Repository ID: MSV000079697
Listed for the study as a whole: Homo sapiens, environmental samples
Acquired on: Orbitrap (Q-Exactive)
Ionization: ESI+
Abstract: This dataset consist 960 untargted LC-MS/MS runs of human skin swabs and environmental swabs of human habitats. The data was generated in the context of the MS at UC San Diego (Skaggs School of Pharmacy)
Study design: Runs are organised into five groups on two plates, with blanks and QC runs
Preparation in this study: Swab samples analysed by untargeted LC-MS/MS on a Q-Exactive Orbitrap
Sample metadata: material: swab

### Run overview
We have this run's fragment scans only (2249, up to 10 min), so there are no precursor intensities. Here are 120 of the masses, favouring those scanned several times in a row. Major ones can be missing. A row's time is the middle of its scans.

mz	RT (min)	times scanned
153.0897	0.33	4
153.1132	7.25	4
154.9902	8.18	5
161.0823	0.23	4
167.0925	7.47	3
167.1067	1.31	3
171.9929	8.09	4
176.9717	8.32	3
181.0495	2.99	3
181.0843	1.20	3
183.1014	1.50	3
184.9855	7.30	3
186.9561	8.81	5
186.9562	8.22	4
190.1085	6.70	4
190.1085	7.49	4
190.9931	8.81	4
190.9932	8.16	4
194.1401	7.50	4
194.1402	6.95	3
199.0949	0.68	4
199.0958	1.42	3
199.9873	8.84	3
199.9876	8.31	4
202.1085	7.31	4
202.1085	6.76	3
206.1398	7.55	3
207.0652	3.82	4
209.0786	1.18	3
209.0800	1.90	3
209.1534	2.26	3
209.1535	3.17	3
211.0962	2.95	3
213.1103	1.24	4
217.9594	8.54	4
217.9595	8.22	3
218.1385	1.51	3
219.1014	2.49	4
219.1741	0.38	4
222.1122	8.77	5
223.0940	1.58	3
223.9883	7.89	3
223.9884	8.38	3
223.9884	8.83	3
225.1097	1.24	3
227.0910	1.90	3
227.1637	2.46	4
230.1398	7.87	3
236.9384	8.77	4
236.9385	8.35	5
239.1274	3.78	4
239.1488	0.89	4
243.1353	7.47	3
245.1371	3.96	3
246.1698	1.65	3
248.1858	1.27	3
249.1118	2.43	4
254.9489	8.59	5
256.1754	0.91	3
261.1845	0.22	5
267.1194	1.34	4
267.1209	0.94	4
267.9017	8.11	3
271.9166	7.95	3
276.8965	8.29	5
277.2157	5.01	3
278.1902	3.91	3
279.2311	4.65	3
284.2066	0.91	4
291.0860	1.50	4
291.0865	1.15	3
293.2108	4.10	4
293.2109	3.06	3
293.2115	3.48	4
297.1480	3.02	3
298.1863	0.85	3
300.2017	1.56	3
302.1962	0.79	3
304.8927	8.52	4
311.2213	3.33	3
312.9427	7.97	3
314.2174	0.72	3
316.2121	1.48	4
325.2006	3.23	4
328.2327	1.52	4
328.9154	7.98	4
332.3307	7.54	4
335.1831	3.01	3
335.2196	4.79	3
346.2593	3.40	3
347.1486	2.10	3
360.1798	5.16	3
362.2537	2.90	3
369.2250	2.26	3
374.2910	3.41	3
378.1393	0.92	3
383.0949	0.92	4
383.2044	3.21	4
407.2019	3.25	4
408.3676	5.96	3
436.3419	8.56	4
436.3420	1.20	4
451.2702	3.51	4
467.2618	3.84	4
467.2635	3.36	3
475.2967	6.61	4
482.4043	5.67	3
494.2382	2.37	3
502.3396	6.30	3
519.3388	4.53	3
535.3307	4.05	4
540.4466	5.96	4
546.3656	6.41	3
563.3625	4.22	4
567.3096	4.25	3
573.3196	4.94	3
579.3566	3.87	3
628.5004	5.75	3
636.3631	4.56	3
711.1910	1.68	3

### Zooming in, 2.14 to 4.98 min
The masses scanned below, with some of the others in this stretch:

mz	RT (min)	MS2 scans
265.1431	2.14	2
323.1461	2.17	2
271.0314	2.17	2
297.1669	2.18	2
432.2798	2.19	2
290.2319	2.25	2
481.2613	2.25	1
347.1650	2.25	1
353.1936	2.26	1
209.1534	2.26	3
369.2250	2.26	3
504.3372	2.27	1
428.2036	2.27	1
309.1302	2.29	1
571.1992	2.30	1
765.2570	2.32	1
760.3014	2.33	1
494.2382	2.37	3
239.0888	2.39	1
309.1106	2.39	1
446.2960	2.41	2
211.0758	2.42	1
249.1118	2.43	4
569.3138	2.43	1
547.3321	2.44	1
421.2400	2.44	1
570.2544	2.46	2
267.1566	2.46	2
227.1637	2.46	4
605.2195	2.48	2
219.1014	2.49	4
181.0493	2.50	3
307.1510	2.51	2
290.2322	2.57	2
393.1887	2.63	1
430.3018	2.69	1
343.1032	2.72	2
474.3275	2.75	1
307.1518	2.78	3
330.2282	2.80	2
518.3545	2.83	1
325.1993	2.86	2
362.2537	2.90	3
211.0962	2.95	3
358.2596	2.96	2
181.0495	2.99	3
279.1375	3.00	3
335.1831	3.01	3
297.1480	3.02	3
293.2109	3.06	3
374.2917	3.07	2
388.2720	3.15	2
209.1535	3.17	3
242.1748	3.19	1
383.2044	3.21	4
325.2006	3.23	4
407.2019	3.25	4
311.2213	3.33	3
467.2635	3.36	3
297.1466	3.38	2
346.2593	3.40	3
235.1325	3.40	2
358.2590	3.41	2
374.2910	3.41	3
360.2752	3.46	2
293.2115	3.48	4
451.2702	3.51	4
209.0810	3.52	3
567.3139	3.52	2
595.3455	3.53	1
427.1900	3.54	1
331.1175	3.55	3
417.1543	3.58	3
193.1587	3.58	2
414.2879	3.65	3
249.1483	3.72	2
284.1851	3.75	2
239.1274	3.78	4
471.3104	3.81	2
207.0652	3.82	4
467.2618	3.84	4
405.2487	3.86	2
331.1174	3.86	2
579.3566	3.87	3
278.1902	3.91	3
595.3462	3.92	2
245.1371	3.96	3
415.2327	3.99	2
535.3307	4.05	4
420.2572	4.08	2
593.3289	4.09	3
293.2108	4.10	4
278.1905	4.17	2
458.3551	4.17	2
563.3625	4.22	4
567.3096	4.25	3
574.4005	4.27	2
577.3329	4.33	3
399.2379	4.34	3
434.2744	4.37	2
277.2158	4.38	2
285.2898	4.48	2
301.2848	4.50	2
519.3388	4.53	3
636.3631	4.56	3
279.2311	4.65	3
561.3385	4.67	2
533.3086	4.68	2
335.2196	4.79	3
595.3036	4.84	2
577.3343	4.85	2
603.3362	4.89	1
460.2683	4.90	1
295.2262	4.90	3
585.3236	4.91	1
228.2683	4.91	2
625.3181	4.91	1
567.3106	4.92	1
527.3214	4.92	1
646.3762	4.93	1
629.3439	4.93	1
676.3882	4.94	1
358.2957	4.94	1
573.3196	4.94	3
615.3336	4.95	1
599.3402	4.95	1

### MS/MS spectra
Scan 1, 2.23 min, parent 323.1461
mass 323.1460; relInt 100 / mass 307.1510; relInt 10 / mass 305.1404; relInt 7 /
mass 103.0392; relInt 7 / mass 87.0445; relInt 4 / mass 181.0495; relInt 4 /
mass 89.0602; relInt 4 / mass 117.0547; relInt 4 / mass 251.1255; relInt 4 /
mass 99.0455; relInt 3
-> The ion is C15H24NaO6+. A better scan would help confirm this.

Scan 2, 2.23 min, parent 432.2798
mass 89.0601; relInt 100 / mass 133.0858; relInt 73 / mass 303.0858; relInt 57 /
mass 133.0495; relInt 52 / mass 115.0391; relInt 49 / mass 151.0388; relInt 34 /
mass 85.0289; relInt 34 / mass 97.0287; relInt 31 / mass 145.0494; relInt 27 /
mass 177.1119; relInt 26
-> Tentatively Nonaethylene glycol, OCCOCCOCCOCCOCCOCCOCCOCCOCCO (C18H38O10, [M+NH4]+).
Annotated peaks:
  85.0289: C4H5O2+
  89.0601: C4H9O2+
  97.0287: C5H5O2+
  115.0391: C5H7O3+
  133.0495: C5H9O4+
  133.0858: C6H13O3+
  145.0494: C6H9O4+
  151.0388: C8H7O3+
  177.1119: C8H17O4+
Candidates for C18H38O10 [M+NH4]+, with the chance of each:
  0.69 Nonaethylene glycol, OCCOCCOCCOCCOCCOCCOCCOCCOCCO
  0.31 other

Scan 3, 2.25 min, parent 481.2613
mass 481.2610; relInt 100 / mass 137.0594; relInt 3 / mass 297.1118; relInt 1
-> [M+Na]+ of C20H42O11, probably decaethylene glycol, OCCOCCOCCOCCOCCOCCOCCOCCOCCOCCO. This ion alone may not settle the call.
Annotated peaks:
  137.0594: C8H9O2+
  481.2610: C20H42NaO11+ precursor

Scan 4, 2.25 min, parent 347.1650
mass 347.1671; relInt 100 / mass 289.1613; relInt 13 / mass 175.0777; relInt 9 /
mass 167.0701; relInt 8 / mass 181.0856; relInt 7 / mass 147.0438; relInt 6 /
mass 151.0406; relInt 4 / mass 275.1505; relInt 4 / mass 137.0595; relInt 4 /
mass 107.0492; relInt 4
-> Fragments with one fitting formula: 107.0492 C7H7O+.

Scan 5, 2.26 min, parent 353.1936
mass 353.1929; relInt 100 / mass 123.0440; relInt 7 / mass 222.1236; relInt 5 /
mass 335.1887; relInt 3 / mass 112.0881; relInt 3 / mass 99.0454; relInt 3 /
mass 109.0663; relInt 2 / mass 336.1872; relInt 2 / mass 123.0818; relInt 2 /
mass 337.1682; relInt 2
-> Best ion formula, uncertain: C17H30NaO6+. The call may need more than this one scan.

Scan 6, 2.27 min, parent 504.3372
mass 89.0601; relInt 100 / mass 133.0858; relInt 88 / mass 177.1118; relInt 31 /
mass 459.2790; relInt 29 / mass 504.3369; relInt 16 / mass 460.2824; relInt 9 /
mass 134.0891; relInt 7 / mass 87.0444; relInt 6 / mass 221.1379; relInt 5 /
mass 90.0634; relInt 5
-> Tentatively CCOCCOCCOCCOCCOCCOCCOCCOCCOCCOCCO (C22H46O11, [M+NH4]+). Likely class: Organooxygen compounds.
Annotated peaks:
  87.0444: C4H7O2+
  89.0601: C4H9O2+
  133.0858: C6H13O3+
  177.1118: C8H17O4+
  221.1379: C10H21O5+
  459.2790: C20H43O11+
  504.3369: C22H50NO11+ precursor
Candidates for C22H46O11 [M+NH4]+, with the chance of each:
  0.64 CCOCCOCCOCCOCCOCCOCCOCCOCCOCCOCCO
  0.03 OCCOCCOCCOCCOCCCCOCCOCCOCCOCCOCCO
  0.33 other

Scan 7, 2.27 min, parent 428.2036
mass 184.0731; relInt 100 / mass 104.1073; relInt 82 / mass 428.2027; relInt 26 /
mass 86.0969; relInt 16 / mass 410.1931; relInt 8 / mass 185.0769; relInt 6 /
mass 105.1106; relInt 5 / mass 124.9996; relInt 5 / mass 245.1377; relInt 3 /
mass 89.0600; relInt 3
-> Likely the lipid LPC 9:1;O2 (C17H34NO9P, [M+H]+).
Annotated peaks:
  86.0969: C5H12N+
  104.1073: C5H14NO+
  124.9996: C2H6O4P+
  184.0731: C5H15NO4P+
  410.1931: C17H33NO8P+
  428.2027: C17H35NO9P+ precursor

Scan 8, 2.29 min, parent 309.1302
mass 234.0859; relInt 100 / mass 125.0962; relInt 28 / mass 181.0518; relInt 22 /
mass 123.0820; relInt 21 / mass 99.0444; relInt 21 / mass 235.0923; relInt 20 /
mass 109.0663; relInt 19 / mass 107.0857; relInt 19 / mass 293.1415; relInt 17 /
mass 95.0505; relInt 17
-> Candidate ion formulas, none certain: C14H20F3O4+, score 0.13. Fragments with one fitting formula: 107.0857 C8H11+, 99.0444 C5H7O2+.

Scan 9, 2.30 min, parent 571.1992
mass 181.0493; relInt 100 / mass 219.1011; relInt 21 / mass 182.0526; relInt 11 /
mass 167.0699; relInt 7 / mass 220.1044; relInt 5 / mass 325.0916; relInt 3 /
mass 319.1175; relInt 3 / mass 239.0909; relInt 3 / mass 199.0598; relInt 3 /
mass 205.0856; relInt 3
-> C26H35O14+; most likely C26H34O14 as [M+H]+. No structure assigned.
Annotated peaks:
  167.0699: C9H11O3+
  181.0493: C9H9O4+
  219.1011: C13H15O3+

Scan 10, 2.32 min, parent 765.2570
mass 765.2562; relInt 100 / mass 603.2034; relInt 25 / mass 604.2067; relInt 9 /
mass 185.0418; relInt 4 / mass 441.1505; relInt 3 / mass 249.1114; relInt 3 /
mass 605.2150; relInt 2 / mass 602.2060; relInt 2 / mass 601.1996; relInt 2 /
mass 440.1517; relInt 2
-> Likely Eleutheroside E, COc1cc(C2OCC3C(c4cc(OC)c(OC5OC(CO)C(O)C(O)C5O)c(OC)c4)OCC23)cc(OC)c1OC1OC(CO)C(O)C(O)C1O or a close isomer (C34H46O18, [M+Na]+). Likely class: Lignan glycosides.
Annotated peaks:
  185.0418: C6H10NaO5+
  249.1114: C14H17O4+
  441.1505: C22H26NaO8+
  601.1996: C23H37O18+
  603.2034: C28H36NaO13+
  765.2562: C34H46NaO18+ precursor

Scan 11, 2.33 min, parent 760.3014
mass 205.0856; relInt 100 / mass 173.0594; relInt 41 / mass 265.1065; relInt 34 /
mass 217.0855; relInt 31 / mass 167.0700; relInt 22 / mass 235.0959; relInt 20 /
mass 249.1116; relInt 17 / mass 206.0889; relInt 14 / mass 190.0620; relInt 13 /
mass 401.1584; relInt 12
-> Elutes with scan 10, and together they fit one molecule, C34H46O18, as [M+Na]+ there and [M+NH4]+ here. Eleutheroside E, C34H46O18, [M+NH4]+, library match (level 2). SMILES COc1cc(C2OCC3C(c4cc(OC)c(OC5OC(CO)C(O)C(O)C5O)c(OC)c4)OCC23)cc(OC)c1OC1OC(CO)C(O)C(O)C1O A positional isomer or stereoisomer could give the same spectrum.
Annotated peaks:
  167.0700: C9H11O3+
  173.0594: C11H9O2+
  190.0620: C11H10O3+•
  205.0856: C12H13O3+
  217.0855: C13H13O3+
  235.0959: C13H15O4+
  265.1065: C14H17O5+
  401.1584: C22H25O7+

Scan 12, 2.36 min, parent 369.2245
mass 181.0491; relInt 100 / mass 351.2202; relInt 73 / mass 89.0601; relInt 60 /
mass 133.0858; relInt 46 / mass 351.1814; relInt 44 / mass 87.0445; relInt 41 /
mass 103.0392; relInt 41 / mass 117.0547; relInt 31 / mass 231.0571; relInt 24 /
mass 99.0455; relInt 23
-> Fragments with one fitting formula: 133.0858 C6H13O3+, 117.0547 C5H9O3+, 103.0392 C4H7O3+, 89.0601 C4H9O2+, 87.0445 C4H7O2+. Often a marker: 133.0858 (polyethylene glycol unit), 89.0601 (polyethylene glycol unit); isomers are possible.

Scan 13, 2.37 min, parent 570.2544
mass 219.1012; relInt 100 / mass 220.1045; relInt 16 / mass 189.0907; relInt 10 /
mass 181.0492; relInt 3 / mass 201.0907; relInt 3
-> [M+NH4]+ of C27H36O12; a weak lead is 5'-Methoxyisolariciresinol 3alpha-O-beta-glucopyranoside, COc1cc2c(cc1O)C(c1cc(OC)c(O)c(OC)c1)C(COC1OC(CO)C(O)C(O)C1O)C(CO)C2 or something close to it.
Annotated peaks:
  189.0907: C12H13O2+
  219.1012: C13H15O3+
Candidates for C27H36O12 [M+NH4]+, with the chance of each:
  0.18 5'-Methoxyisolariciresinol 3alpha-O-beta-glucopyranoside, COc1cc2c(cc1O)C(c1cc(OC)c(O)c(OC)c1)C(COC1OC(CO)C(O)C(O)C1O)C(CO)C2
  0.13 Lyoniside, COc1cc(C2c3c(cc(OC)c(O)c3OC)CC(CO)C2COC2OCC(O)C(O)C2O)cc(OC)c1O
  0.69 other

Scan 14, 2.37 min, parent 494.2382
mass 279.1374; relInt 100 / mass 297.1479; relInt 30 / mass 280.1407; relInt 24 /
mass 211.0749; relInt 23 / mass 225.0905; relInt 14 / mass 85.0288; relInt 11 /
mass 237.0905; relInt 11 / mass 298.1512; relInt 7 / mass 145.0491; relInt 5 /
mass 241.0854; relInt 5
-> C25H36NO9+; most likely C25H32O9 as [M+NH4]+. No structure assigned.

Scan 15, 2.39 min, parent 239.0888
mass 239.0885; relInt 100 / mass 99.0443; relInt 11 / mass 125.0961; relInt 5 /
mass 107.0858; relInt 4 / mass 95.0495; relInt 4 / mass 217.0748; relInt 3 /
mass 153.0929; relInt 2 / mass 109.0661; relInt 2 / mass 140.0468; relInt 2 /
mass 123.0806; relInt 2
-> C10H16NaO5+; most likely C10H16O5 as [M+Na]+. No structure assigned.
Annotated peaks:
  95.0495: C6H7O+
  99.0443: C5H7O2+
  107.0858: C8H11+
  123.0806: C8H11O+
  140.0468: C7H8O3+•
  239.0885: C10H16NaO5+ precursor

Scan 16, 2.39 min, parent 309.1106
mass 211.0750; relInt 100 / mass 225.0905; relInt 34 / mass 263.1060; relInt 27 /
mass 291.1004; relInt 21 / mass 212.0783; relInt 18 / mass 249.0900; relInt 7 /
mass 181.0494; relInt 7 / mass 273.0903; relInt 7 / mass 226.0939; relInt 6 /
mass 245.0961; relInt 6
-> Best ion formula, uncertain: C19H17O4+.
Annotated peaks:
  181.0494: C9H9O4+
  211.0750: C14H11O2+
  225.0905: C15H13O2+
  245.0961: C18H13O+
  249.0900: C17H13O2+
  263.1060: C18H15O2+
  273.0903: C19H13O2+
  291.1004: C19H15O3+
Candidates for C19H16O4 [M+H]+, with the chance of each:
  0.07 O=C1C=Cc2ccc(O)c(c2)-c2cc(ccc2O)CCC(=O)C1 (in silico)
  0.04 O=C1C=CC(=O)Cc2ccc(O)c(c2)-c2cc(ccc2O)CC1 (in silico)
  0.89 other

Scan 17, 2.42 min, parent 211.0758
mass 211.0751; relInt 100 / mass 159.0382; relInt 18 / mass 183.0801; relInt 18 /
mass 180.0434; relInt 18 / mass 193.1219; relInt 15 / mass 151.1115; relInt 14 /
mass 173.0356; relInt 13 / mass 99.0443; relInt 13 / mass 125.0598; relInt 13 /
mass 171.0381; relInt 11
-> Best ion formula, uncertain: C14H11O2+. A better scan would help confirm this.

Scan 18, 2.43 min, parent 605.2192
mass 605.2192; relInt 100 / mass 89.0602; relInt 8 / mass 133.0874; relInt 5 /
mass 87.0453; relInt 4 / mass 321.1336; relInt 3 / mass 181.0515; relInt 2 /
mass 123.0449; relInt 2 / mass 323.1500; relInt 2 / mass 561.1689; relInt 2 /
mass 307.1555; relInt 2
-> The ion is C28H38NaO13+. A better scan would help confirm this.

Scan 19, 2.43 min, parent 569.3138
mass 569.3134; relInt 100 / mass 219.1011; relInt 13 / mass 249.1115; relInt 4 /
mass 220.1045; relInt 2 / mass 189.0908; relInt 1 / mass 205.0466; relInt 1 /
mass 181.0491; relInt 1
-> [M+Na]+ of C24H50O13, probably dodecaethylene glycol, OCCOCCOCCOCCOCCOCCOCCOCCOCCOCCOCCOCCO. This ion alone may not settle the call.
Annotated peaks:
  189.0908: C12H13O2+
  219.1011: C13H15O3+
  249.1115: C14H17O4+
  569.3134: C24H50NaO13+ precursor

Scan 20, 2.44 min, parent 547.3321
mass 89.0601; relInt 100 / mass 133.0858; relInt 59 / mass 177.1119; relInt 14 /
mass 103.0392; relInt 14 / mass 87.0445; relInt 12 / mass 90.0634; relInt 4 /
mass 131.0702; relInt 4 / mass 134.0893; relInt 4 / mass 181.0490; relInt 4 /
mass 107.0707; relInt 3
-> Appears at about the same time as scan 19, and together they fit one molecule, C24H50O13, as [M+Na]+ there and [M+H]+ here. [M+H]+ of C24H50O13, probably dodecaethylene glycol, OCCOCCOCCOCCOCCOCCOCCOCCOCCOCCOCCOCCO.
Annotated peaks:
  87.0445: C4H7O2+
  89.0601: C4H9O2+ (piece *CCOCCO)
  103.0392: C4H7O3+
  131.0702: C6H11O3+
  133.0858: C6H13O3+ (piece *CCOCCOCCO)
  177.1119: C8H17O4+ (piece *CCOCCOCCOCCO)
Candidates for C24H50O13 [M+H]+, with the chance of each:
  0.83 dodecaethylene glycol, OCCOCCOCCOCCOCCOCCOCCOCCOCCOCCOCCOCCO
  0.17 other

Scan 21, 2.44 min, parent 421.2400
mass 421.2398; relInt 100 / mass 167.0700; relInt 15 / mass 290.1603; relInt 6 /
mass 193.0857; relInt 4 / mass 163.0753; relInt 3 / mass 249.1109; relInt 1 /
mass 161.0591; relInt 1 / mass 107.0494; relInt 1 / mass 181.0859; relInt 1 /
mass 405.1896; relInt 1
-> C18H38NaO9+; most likely C18H38O9 as [M+Na]+. No structure assigned. This ion alone may not settle the call.
Annotated peaks:
  107.0494: C7H7O+
  161.0591: C10H9O2+
  163.0753: C10H11O2+
  167.0700: C9H11O3+
  181.0859: C10H13O3+
  193.0857: C11H13O3+
  421.2398: C18H38NaO9+ precursor

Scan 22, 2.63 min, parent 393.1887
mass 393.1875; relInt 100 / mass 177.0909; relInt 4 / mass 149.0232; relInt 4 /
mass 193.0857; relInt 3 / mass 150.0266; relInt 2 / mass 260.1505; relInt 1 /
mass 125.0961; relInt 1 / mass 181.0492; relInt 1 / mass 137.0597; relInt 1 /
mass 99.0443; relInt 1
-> Best ion formula, uncertain: C19H30NaO7+. A better scan would help confirm this.
Annotated peaks:
  99.0443: C5H7O2+
  137.0597: C8H9O2+
  149.0232: C8H5O3+
  177.0909: C11H13O2+
  181.0492: C9H9O4+
  193.0857: C11H13O3+
  393.1875: C19H30NaO7+ precursor

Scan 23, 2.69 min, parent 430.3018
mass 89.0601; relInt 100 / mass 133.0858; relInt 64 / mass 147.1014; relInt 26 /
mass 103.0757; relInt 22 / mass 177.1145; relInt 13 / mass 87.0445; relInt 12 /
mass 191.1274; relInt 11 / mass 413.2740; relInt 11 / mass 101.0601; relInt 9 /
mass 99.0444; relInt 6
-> C19H44NO9+; most likely C19H40O9 as [M+NH4]+. No structure assigned.
Annotated peaks:
  87.0445: C4H7O2+
  89.0601: C4H9O2+
  99.0444: C5H7O2+
  101.0601: C5H9O2+
  103.0757: C5H11O2+
  133.0858: C6H13O3+
  147.1014: C7H15O3+
  177.1145: C11H15NO+•
  191.1274: C9H19O4+
  413.2740: C19H41O9+

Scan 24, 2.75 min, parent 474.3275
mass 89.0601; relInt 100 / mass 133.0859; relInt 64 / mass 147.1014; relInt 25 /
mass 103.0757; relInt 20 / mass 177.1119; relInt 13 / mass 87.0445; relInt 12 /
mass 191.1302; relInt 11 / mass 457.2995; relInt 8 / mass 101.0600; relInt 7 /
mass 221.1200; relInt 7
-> C21H48NO10+; most likely C21H44O10 as [M+NH4]+. No structure assigned.
Annotated peaks:
  87.0445: C4H7O2+
  89.0601: C4H9O2+
  101.0600: C5H9O2+
  103.0757: C5H11O2+
  133.0859: C6H13O3+
  147.1014: C7H15O3+
  177.1119: C8H17O4+
  191.1302: C12H17NO+•
  457.2995: C21H45O10+
Candidates for C21H44O10 [M+NH4]+, with the chance of each:
  0.12 CCOCCOCCOCCOCCOCCOCCOCCOCCOCCOC
  0.88 other

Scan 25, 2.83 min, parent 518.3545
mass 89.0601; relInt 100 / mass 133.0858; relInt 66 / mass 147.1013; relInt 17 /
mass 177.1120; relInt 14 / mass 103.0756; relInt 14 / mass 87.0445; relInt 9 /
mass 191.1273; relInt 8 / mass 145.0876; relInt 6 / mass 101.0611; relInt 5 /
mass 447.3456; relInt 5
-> C23H52NO11+; most likely C23H48O11 as [M+NH4]+. No structure assigned.
Annotated peaks:
  87.0445: C4H7O2+
  89.0601: C4H9O2+
  103.0756: C5H11O2+
  133.0858: C6H13O3+
  147.1013: C7H15O3+
  177.1120: C8H17O4+
  191.1273: C9H19O4+

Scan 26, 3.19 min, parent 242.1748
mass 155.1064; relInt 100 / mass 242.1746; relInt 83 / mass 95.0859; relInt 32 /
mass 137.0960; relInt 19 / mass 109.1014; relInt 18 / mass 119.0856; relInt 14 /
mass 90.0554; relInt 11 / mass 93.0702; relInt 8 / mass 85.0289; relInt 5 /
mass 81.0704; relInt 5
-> The ion is C13H24NO3+.
Annotated peaks:
  81.0704: C6H9+
  85.0289: C4H5O2+
  93.0702: C7H9+
  95.0859: C7H11+
  109.1014: C8H13+
  119.0856: C9H11+
  137.0960: C9H13O+
  155.1064: C9H15O2+
  242.1746: C13H24NO3+ precursor

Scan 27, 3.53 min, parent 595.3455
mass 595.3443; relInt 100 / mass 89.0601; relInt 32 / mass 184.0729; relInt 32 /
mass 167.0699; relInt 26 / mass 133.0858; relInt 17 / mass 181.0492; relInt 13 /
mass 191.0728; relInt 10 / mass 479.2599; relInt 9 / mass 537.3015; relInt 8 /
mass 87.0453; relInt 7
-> Fragments with one fitting formula: 133.0858 C6H13O3+, 89.0601 C4H9O2+. Often a marker: 133.0858 (polyethylene glycol unit), 89.0601 (polyethylene glycol unit); isomers are possible.

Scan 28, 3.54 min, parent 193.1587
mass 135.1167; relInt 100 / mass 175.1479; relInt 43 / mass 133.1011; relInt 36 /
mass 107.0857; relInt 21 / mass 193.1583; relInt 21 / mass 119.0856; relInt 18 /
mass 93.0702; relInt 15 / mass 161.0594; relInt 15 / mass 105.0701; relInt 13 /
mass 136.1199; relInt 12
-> C13H21O+; most likely C13H20O as [M+H]+. No structure assigned.
Annotated peaks:
  93.0702: C7H9+
  105.0701: C8H9+
  107.0857: C8H11+
  119.0856: C9H11+
  133.1011: C10H13+
  135.1167: C10H15+
  175.1479: C13H19+
  193.1583: C13H21O+ precursor
Candidates for C13H20O [M+H]+, with the chance of each:
  0.10 Ionone, CC(=O)C=CC1C(C)=CCCC1(C)C
  0.05 1-(3-methyl-6-prop-1-en-2-ylcyclohex-2-en-1-yl)propan-2-one, C=C(C)C1CCC(C)=CC1CC(C)=O
  0.04 pseudoionone, CC(=O)C=CC=C(C)CCC=C(C)C
  0.81 other

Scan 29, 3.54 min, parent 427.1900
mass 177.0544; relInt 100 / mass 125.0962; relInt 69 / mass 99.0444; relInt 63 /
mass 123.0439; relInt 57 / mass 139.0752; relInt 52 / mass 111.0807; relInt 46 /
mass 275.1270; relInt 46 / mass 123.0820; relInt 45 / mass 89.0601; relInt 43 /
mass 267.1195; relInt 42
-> Fragments with one fitting formula: 123.0439 C7H7O2+, 111.0807 C7H11O+, 99.0444 C5H7O2+, 89.0601 C4H9O2+. Often a marker: 89.0601 (polyethylene glycol unit); isomers are possible.

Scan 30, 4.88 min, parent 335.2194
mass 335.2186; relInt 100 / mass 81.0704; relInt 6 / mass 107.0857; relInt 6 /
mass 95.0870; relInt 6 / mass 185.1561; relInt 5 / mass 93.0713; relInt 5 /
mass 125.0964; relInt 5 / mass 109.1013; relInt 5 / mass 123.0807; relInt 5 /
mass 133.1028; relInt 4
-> Best ion formula, uncertain: C18H32NaO4+. A better scan would help confirm this.

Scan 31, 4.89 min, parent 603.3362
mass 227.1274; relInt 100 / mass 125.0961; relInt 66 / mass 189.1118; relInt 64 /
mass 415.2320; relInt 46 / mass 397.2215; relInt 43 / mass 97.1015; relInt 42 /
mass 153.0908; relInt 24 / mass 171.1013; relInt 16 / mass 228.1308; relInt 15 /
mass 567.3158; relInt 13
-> Best ion formula, uncertain: C30H51O12+.
Annotated peaks:
  97.1015: C7H13+
  153.0908: C9H13O2+
  171.1013: C9H15O3+
  189.1118: C9H17O4+
  227.1274: C12H19O4+
  397.2215: C21H33O7+
  415.2320: C21H35O8+
  567.3158: C30H47O10+

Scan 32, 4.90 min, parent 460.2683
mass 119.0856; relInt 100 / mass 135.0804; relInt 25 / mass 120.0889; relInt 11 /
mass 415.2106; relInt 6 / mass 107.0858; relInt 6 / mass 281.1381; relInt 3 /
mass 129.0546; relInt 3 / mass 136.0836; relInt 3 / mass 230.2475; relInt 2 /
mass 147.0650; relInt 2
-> Best ion formula, uncertain: C26H38NO6+. A better scan would help confirm this.
Annotated peaks:
  107.0858: C8H11+
  119.0856: C9H11+
  135.0804: C9H11O+
  415.2106: C24H31O6+

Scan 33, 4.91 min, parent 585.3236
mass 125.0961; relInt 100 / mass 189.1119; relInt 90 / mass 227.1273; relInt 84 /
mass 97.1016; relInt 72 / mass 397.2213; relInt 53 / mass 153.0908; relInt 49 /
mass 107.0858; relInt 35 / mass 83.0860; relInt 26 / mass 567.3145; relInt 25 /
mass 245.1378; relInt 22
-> Best ion formula, uncertain: C30H49O11+.
Annotated peaks:
  83.0860: C6H11+
  97.1016: C7H13+
  107.0858: C8H11+
  153.0908: C9H13O2+
  189.1119: C9H17O4+
  227.1273: C12H19O4+
  245.1378: C12H21O5+
  397.2213: C21H33O7+
  567.3145: C30H47O10+

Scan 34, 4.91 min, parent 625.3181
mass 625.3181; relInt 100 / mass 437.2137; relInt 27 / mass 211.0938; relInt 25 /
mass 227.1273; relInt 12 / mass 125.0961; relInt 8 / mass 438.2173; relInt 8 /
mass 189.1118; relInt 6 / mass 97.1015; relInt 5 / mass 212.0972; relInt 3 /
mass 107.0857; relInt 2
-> Best ion formula, uncertain: C30H50NaO12+.
Annotated peaks:
  97.1015: C7H13+
  107.0857: C8H11+
  189.1118: C9H17O4+
  211.0938: C9H16NaO4+
  227.1273: C12H19O4+
  437.2137: C21H34NaO8+
  625.3181: C30H50NaO12+ precursor

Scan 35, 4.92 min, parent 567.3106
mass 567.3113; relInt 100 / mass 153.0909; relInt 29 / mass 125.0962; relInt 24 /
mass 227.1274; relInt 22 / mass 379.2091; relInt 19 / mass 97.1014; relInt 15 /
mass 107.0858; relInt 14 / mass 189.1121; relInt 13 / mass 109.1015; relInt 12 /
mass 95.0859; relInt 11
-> Candidate ion formulas, none certain: C25H47N2O12+, score 0.23. Fragments with one fitting formula: 109.1015 C8H13+, 107.0858 C8H11+, 97.1014 C7H13+, 95.0859 C7H11+.

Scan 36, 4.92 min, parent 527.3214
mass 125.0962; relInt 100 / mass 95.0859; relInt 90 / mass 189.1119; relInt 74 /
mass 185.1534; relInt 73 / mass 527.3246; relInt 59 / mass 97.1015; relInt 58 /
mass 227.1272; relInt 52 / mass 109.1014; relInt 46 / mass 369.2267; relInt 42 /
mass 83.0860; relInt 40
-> Candidate ion formulas, none certain: C28H47O9+, score 0.90. Under C28H47O9+: assigned ions: 369.2267 C20H33O6+, 227.1272 C12H19O4+, 189.1119 C9H17O4+, 185.1534 C11H21O2+, 109.1014 C8H13+, 97.1015 C7H13+, 95.0859 C7H11+, 83.0860 C6H11+.

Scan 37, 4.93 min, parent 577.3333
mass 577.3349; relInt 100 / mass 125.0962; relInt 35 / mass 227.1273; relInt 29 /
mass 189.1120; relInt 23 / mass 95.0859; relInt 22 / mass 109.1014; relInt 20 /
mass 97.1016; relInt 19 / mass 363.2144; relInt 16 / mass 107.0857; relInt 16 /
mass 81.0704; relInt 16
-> Best ion formula, uncertain: C30H50NaO9+. This ion alone may not settle the call.
Annotated peaks:
  81.0704: C6H9+
  95.0859: C7H11+
  97.1016: C7H13+
  107.0857: C8H11+
  109.1014: C8H13+
  189.1120: C9H17O4+
  227.1273: C12H19O4+
  363.2144: C19H32NaO5+
  577.3349: C30H50NaO9+ precursor

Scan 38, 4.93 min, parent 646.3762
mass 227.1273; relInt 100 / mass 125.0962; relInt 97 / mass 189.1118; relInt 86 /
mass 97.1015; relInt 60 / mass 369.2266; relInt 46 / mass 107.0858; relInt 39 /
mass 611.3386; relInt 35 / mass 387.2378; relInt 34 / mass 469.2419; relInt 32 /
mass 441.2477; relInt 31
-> Candidate ion formulas, none certain: C30H57NNaO12+, score 0.23. Precursor loses H2O + NH3 to 611.3386. Fragments with one fitting formula: 107.0858 C8H11+, 97.1015 C7H13+.

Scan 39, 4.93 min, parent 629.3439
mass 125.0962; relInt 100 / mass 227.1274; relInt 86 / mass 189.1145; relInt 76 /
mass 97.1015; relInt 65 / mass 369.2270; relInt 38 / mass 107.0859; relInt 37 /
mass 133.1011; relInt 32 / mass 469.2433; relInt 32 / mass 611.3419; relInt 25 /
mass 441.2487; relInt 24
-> Fragments with one fitting formula: 133.1011 C10H13+, 107.0859 C8H11+, 97.1015 C7H13+.

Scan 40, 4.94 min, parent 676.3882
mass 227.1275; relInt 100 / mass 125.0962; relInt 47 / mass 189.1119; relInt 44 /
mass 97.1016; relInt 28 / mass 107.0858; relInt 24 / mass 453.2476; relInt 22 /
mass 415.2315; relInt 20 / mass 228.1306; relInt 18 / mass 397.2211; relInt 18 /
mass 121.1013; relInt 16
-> Fragments with one fitting formula: 121.1013 C9H13+, 107.0858 C8H11+, 97.1016 C7H13+.

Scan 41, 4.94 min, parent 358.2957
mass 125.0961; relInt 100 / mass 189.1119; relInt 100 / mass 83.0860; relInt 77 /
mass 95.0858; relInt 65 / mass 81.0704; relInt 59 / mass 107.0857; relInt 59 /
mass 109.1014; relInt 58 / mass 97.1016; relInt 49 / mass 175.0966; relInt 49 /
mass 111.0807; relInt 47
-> The ion is C20H40NO4+. Likely class: Fatty Acyls. A better scan would help confirm this.
Annotated peaks:
  81.0704: C6H9+
  83.0860: C6H11+
  95.0858: C7H11+
  97.1016: C7H13+
  107.0857: C8H11+
  109.1014: C8H13+
  111.0807: C7H11O+
  175.0966: C8H15O4+
  189.1119: C9H17O4+

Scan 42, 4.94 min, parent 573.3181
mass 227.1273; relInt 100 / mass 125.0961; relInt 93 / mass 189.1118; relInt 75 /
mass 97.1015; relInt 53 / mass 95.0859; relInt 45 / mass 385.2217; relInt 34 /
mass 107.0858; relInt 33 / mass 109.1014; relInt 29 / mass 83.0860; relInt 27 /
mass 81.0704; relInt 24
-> Fragments with one fitting formula: 109.1014 C8H13+, 107.0858 C8H11+, 97.1015 C7H13+, 95.0859 C7H11+, 83.0860 C6H11+, 81.0704 C6H9+.

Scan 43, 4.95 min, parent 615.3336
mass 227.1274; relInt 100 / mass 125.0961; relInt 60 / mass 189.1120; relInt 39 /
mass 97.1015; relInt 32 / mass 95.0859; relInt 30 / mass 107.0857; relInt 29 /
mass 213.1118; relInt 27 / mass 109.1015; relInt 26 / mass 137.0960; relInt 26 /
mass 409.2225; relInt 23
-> Best ion formula, uncertain: C29H52NaO12+. This ion alone may not settle the call.
Annotated peaks:
  95.0859: C7H11+
  97.1015: C7H13+
  107.0857: C8H11+
  109.1015: C8H13+
  137.0960: C9H13O+
  189.1120: C9H17O4+
  213.1118: C11H17O4+
  227.1274: C12H19O4+

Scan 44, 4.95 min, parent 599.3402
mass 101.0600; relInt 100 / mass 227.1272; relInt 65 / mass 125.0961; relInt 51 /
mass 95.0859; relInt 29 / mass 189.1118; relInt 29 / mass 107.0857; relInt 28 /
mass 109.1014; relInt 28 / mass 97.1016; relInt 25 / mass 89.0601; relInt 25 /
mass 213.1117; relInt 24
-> Candidate ion formulas, none certain: C31H51O11+, score 0.44. Fragments with one fitting formula: 109.1014 C8H13+, 107.0857 C8H11+, 101.0600 C5H9O2+, 97.1016 C7H13+, 95.0859 C7H11+, 89.0601 C4H9O2+. Often a marker: 89.0601 (polyethylene glycol unit); isomers are possible.

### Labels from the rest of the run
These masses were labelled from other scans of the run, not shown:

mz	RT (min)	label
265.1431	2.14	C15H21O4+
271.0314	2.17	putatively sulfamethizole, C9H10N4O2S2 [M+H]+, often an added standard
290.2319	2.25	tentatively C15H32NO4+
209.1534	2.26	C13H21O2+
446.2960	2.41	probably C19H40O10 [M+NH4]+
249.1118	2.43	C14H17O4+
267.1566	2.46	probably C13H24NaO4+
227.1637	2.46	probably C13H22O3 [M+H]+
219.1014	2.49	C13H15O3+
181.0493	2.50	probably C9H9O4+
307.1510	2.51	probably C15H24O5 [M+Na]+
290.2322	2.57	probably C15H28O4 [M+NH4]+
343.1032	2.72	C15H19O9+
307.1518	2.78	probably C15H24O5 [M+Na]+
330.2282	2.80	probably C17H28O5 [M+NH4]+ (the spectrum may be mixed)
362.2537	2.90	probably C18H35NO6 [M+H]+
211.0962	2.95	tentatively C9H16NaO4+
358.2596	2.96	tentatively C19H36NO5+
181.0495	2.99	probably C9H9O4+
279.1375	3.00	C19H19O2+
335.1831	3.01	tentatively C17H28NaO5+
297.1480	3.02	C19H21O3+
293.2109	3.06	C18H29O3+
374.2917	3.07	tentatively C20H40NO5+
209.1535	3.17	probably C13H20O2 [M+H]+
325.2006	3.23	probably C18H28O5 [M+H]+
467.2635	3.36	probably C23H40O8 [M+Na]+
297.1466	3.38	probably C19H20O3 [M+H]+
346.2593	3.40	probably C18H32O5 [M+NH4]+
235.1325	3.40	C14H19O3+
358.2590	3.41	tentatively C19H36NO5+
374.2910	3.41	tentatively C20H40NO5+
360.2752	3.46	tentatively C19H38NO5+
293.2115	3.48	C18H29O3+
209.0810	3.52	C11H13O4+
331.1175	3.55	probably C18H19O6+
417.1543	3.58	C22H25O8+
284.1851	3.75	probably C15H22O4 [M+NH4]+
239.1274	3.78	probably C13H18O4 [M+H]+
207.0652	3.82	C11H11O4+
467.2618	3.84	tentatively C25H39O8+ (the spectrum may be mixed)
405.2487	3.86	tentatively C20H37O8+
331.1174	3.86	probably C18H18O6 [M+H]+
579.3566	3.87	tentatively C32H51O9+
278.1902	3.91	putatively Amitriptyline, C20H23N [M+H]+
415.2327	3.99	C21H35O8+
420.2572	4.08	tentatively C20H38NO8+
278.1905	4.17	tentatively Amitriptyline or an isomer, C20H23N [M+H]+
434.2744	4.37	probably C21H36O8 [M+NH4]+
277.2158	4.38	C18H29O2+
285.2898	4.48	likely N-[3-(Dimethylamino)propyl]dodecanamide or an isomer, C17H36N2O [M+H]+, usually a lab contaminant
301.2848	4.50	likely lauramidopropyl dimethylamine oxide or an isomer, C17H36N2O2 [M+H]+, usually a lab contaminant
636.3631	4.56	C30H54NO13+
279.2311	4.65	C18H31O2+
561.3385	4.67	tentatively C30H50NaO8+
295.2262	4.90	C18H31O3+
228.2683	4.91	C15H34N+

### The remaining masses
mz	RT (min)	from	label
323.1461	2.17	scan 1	probably C15H24NaO6+
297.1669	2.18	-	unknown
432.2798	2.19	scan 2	tentatively Nonaethylene glycol, C18H38O10 [M+NH4]+, usually a lab contaminant
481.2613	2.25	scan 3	likely decaethylene glycol, C20H42O11 [M+Na]+, usually a lab contaminant
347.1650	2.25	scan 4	unknown
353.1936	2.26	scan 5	tentatively C17H30NaO6+
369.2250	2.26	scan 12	unknown
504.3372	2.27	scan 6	tentatively CCOCCOCCOCCOCCOCCOCCOCCOCCOCCOCCO, C22H46O11 [M+NH4]+, usually a lab contaminant
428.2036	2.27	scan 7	likely LPC 9:1;O2, C17H34NO9P [M+H]+
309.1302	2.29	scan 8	unknown
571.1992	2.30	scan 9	probably C26H34O14 [M+H]+
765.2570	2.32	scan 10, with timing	probably [M+Na]+ of the molecule that gives 760.3014 (putatively Eleutheroside E or an isomer)
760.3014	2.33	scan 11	putatively Eleutheroside E or an isomer, C34H46O18 [M+NH4]+
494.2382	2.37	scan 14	probably C25H32O9 [M+NH4]+
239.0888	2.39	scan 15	probably C10H16O5 [M+Na]+
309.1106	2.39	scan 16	tentatively C19H17O4+
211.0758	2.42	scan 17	tentatively C14H11O2+
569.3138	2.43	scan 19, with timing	probably [M+Na]+ of the molecule that gives 547.3321 (likely dodecaethylene glycol), usually a lab contaminant
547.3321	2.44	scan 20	likely dodecaethylene glycol, C24H50O13 [M+H]+, usually a lab contaminant
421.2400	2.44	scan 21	probably C18H38O9 [M+Na]+
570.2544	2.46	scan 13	tentatively 5'-Methoxyisolariciresinol 3alpha-O-beta-glucopyranoside or an isomer, C27H36O12 [M+NH4]+
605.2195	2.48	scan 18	probably C28H38NaO13+
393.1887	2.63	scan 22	tentatively C19H30NaO7+
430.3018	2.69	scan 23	probably C19H40O9 [M+NH4]+
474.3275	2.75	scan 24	probably C21H44O10 [M+NH4]+
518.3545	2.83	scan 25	probably C23H48O11 [M+NH4]+
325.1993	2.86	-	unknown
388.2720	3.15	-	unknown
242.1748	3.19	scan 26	C13H24NO3+
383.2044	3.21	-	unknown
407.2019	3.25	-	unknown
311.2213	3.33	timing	probably [M+H-H2O]+ of the molecule that gives 346.2593 (C18H32O5)
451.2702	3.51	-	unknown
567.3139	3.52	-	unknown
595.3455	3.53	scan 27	unknown
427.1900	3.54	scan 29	unknown
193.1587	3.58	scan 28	probably C13H20O [M+H]+
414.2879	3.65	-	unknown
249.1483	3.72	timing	probably [M+H-H2O]+ of the molecule that gives 284.1851 (C15H22O4)
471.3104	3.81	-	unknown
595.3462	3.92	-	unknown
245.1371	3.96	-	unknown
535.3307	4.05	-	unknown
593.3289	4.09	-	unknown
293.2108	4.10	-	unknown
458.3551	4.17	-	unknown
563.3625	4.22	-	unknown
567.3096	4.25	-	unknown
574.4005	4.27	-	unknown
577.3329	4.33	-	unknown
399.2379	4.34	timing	probably [M+H-H2O]+ of the molecule that gives 434.2744 (C21H36O8)
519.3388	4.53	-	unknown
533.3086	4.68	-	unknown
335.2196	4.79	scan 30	tentatively C18H32NaO4+
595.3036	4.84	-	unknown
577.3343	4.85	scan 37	tentatively C30H50NaO9+
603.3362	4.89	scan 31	tentatively C30H51O12+
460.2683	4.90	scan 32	tentatively C26H38NO6+
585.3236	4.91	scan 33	tentatively C30H49O11+
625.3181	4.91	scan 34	tentatively C30H50NaO12+
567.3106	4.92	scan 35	unknown
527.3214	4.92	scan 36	unknown
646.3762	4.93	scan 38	unknown
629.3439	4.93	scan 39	unknown
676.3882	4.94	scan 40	unknown
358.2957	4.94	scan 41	probably C20H40NO4+
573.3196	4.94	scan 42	unknown
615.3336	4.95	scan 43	tentatively C29H52NaO12+
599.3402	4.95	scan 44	unknown

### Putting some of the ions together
- At 2.33 min, 2 masses probably come from one molecule, putatively Eleutheroside E or an isomer (C34H46O18): 760.3014 [M+NH4]+ and 765.2570 [M+Na]+.
- At 2.44 min, 2 masses probably come from one molecule, likely dodecaethylene glycol (C24H50O13), usually a lab contaminant: 547.3321 [M+H]+ and 569.3138 [M+Na]+.
- At 3.40 min, 2 masses probably come from one molecule, C18H32O5: 346.2593 [M+NH4]+ and 311.2213 [M+H-H2O]+.
- At 3.75 min, 2 masses probably come from one molecule, C15H22O4: 284.1851 [M+NH4]+ and 249.1483 [M+H-H2O]+.
- At 4.37 min, 2 masses probably come from one molecule, C21H36O8: 434.2744 [M+NH4]+ and 399.2379 [M+H-H2O]+.